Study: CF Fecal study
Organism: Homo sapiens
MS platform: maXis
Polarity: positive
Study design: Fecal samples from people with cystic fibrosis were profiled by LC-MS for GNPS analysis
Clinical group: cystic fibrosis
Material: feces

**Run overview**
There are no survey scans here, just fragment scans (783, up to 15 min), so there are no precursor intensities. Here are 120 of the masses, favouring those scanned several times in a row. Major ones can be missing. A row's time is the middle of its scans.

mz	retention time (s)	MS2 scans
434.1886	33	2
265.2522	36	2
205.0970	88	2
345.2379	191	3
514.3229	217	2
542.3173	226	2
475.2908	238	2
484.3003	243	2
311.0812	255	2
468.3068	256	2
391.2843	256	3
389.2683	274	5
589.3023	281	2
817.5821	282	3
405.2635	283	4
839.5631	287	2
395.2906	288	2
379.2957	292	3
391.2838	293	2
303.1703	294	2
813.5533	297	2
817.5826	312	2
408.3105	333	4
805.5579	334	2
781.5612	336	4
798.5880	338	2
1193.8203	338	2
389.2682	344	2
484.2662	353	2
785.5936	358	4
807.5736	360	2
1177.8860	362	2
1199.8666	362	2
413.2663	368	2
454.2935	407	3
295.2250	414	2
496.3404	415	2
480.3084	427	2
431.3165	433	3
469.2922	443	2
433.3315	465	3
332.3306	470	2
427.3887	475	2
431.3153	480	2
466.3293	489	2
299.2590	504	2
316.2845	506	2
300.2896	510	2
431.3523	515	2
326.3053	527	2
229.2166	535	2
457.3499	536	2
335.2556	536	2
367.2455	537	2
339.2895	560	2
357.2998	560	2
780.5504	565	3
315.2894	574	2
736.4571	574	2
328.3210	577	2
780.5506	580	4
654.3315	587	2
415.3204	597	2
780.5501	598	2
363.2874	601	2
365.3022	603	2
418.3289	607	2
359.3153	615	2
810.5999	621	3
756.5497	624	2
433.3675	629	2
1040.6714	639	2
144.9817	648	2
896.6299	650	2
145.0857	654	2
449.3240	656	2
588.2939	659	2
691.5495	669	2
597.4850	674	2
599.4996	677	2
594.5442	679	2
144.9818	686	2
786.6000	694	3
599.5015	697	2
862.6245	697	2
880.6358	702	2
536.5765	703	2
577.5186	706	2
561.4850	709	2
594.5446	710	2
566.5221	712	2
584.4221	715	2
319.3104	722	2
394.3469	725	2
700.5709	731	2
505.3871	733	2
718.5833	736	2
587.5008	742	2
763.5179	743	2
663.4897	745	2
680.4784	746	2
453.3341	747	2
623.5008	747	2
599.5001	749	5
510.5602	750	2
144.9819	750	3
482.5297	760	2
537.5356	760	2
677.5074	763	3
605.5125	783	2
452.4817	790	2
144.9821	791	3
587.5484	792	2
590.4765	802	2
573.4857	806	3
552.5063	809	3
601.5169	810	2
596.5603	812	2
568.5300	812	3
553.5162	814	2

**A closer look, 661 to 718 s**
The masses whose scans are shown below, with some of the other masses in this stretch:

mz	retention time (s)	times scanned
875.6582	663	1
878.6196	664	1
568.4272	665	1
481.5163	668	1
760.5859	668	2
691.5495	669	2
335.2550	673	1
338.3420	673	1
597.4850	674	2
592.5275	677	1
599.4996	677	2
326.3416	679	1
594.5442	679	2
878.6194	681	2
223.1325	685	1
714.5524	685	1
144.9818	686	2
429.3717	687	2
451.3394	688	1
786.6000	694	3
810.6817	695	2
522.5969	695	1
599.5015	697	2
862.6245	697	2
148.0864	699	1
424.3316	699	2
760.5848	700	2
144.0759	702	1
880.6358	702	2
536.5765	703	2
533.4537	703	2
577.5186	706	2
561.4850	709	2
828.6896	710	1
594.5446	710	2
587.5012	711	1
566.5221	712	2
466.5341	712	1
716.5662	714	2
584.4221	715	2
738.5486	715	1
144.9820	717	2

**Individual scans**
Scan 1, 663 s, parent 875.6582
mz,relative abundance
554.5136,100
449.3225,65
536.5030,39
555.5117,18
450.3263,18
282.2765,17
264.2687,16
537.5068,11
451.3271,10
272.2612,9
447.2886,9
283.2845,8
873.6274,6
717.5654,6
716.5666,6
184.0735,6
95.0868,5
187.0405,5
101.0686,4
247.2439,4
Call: Tentative composition C50H92NaO10+. Another ion of the same compound would help confirm this.

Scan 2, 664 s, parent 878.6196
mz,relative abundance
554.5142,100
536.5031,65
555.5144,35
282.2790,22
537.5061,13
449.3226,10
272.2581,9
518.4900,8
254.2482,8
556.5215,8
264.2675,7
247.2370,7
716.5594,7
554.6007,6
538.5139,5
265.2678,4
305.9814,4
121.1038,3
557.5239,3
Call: A weak lead: Hex2Cer 34:1;O3, C46H87NO14, [M+H]+. Estimated probability 0.73.
Peak assignments: m/z 254.2482 C16H32NO+; m/z 264.2675 C18H34N+; m/z 272.2581 C16H34NO2+; m/z 282.2790 C18H36NO+; m/z 518.4900 C34H64NO2+; m/z 536.5031 C34H66NO3+; m/z 554.5142 C34H68NO4+

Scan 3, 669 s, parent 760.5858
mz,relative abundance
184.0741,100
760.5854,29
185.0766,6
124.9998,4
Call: The ion is C42H83NO8P+. This scan alone may not settle the call.

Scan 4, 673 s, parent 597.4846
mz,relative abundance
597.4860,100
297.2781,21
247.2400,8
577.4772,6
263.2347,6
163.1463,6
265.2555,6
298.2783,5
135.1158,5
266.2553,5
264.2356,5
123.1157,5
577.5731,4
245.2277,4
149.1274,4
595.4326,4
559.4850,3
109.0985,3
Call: Precursor loses HF to 577.4772. Small ions: 149.1274 C6H17N2O2+, 135.1158 C10H15+, 123.1157 C9H15+. No confident formula. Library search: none.

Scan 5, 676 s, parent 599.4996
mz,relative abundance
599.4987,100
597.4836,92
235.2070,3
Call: The ion is C37H68NaO4+. This scan alone may not settle the call.

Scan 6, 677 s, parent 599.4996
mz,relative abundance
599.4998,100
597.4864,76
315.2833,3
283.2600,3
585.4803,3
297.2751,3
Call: Tentative composition C37H68NaO4+. This scan alone may not settle the call.

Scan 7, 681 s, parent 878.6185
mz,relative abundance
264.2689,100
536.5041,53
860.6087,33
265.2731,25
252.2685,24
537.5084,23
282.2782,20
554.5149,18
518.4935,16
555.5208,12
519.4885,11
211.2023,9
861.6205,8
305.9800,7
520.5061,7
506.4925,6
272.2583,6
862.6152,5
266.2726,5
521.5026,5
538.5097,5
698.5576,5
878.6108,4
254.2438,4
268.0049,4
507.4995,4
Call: A weak lead: Hex2Cer 34:1;O3, C46H87NO14, [M+H]+. Estimated probability 0.88.
Peak assignments: m/z 252.2685 C17H34N+; m/z 264.2689 C18H34N+; m/z 272.2583 C16H34NO2+; m/z 282.2782 C18H36NO+; m/z 506.4925 C33H64NO2+; m/z 518.4935 C34H64NO2+; m/z 520.5061 C34H66NO2+; m/z 536.5041 C34H66NO3+; m/z 554.5149 C34H68NO4+; m/z 698.5576 C40H76NO8+; m/z 860.6087 C46H86NO13+ (loss of H2O); m/z 878.6108 C46H88NO14+ (precursor)

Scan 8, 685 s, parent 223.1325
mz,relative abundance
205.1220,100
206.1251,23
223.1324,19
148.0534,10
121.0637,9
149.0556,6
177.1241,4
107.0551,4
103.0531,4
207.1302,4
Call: Tentative composition C13H19O3+. This spectrum alone may not be enough to confirm it. Estimated probability 0.81.
Peak assignments: m/z 121.0637 C8H9O+; m/z 205.1220 C13H17O2+ (loss of H2O); m/z 223.1324 C13H19O3+ (precursor)

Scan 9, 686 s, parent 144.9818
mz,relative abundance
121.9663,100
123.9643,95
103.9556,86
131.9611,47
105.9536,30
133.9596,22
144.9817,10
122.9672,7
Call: Reads as inorganic or metal-containing ion. Estimated probability 0.80.

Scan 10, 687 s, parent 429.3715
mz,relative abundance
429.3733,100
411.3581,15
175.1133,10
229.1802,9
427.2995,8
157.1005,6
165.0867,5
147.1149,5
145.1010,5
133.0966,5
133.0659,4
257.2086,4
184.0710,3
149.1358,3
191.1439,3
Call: The ion is C29H49O2+. This scan alone may not settle the call.

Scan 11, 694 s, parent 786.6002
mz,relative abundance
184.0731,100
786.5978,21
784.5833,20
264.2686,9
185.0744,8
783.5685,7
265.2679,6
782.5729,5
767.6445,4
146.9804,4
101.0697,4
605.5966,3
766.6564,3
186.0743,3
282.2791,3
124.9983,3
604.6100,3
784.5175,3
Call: The ion is C44H85NO8P+. This scan alone may not settle the call. Estimated probability 0.97.
Peak assignments: m/z 184.0731 C5H15NO4P+; m/z 264.2686 C18H34N+; m/z 786.5978 C44H85NO8P+ (precursor)

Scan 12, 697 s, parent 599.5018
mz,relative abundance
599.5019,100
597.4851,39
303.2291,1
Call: Ion C37H68NaO4+, likely [M+Na]+ of C37H68O4; structure open.

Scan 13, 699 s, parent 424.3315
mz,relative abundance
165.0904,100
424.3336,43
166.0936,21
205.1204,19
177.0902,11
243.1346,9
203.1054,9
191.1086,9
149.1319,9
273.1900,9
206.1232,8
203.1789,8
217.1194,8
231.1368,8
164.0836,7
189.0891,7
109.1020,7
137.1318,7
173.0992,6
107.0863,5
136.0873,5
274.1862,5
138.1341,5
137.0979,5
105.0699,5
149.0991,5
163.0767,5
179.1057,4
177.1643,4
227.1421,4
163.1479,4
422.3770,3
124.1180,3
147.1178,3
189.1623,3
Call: Small ions: 149.1319 C11H17+, 137.1318 C10H17+. No confident formula. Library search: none.

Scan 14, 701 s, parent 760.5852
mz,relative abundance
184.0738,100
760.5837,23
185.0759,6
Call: Ion C42H83NO8P+, likely [M+H]+ of C42H82NO8P; structure open. This scan alone may not settle the call. Estimated probability 0.92.
Peak assignments: m/z 184.0738 C5H15NO4P+; m/z 760.5837 C42H83NO8P+ (precursor)

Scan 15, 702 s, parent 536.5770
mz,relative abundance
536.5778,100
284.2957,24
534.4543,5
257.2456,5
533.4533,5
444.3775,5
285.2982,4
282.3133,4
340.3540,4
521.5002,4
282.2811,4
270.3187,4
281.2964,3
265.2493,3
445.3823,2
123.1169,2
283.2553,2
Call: Tentative composition C36H74NO+.

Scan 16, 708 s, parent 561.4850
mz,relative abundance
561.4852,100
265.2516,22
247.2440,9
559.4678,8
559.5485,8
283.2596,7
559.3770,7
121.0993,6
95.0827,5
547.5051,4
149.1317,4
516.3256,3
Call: The ion is C34H66NaO4+. Another ion of the same compound would help confirm this.

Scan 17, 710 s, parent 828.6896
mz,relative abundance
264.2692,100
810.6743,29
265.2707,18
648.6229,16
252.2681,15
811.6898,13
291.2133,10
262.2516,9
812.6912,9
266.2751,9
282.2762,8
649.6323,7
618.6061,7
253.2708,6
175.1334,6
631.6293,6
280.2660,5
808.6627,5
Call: Likely the lipid HexCer 42:1;O3 (C48H93NO9, [M+H]+). This scan alone may not settle the call. Estimated probability 0.90.
Peak assignments: m/z 175.1334 C9H19O3+; m/z 252.2681 C17H34N+; m/z 262.2516 C18H32N+; m/z 264.2692 C18H34N+

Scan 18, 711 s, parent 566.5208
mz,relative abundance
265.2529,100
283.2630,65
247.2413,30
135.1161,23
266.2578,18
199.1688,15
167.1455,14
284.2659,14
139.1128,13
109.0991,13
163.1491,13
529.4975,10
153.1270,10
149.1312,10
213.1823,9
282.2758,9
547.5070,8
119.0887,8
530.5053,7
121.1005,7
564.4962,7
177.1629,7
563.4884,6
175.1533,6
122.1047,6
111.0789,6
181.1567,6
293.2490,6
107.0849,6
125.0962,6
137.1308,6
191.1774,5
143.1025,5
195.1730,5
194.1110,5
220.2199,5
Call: Small ions: 153.1270 C10H17O+, 135.1161 C10H15+, 125.0962 C8H13O+, 121.1005 C9H13+, 107.0849 C8H11+. No confident formula. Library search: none.

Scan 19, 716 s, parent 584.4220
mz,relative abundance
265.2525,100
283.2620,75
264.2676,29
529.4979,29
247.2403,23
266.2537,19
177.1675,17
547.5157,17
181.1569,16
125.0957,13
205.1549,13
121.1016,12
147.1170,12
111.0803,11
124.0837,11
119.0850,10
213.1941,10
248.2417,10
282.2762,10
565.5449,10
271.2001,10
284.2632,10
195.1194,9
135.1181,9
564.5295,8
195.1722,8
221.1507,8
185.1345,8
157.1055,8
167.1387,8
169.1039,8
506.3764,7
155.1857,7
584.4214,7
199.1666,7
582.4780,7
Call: Small ions: 147.1170 C11H15+, 121.1016 C9H13+, 119.0850 C9H11+, 111.0803 C7H11O+. No confident formula. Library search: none.

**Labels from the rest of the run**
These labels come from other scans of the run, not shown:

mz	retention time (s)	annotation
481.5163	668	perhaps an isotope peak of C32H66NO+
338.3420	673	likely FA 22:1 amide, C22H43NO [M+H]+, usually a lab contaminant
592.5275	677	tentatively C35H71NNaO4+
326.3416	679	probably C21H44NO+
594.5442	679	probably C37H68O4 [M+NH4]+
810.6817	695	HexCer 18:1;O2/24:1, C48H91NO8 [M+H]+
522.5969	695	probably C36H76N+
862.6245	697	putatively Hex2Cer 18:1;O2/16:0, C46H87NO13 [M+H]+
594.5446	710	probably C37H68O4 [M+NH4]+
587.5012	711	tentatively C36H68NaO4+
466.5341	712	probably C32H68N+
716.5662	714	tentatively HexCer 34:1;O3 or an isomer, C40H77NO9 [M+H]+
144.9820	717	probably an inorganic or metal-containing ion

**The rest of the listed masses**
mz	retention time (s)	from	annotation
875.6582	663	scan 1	tentatively C50H92NaO10+
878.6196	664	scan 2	tentatively Hex2Cer 34:1;O3, C46H87NO14 [M+H]+
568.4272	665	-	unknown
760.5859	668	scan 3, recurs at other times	probably C42H83NO8P+ (perhaps background, or a peak's tail)
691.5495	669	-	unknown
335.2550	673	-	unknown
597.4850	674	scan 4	unknown
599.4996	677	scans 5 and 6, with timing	probably [M+Na]+ of the molecule that gives 594.5442 (C37H68O4)
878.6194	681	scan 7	tentatively Hex2Cer 34:1;O3, C46H87NO14 [M+H]+
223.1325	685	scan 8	tentatively C13H19O3+
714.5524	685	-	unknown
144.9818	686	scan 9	probably an inorganic or metal-containing ion
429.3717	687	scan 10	probably C29H49O2+
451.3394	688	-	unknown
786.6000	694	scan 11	probably C44H85NO8P+
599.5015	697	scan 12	probably C37H68O4 [M+Na]+
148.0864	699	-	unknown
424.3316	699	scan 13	unknown
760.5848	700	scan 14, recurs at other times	probably C42H82NO8P [M+H]+ (perhaps background, or a peak's tail)
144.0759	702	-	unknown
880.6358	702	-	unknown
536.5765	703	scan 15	tentatively C36H74NO+
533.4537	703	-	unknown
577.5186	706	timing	probably [M+H]+ of the molecule that gives 594.5446 (C37H68O4)
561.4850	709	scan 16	probably C34H66NaO4+
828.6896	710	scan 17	likely HexCer 42:1;O3, C48H93NO9 [M+H]+
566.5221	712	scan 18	unknown
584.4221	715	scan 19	unknown
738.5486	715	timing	probably [M+Na]+ of the molecule that gives 716.5662 (tentatively HexCer 34:1;O3 or an isomer)

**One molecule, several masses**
- At 679 s, 2 masses probably come from one molecule, C37H68O4: 594.5442 [M+NH4]+ and 599.4996 [M+Na]+.
- At 710 s, 2 masses probably come from one molecule, C37H68O4: 594.5446 [M+NH4]+ and 577.5186 [M+H]+.
- At 714 s, 2 masses probably come from one molecule, tentatively HexCer 34:1;O3 or an isomer (C40H77NO9): 716.5662 [M+H]+ and 738.5486 [M+Na]+.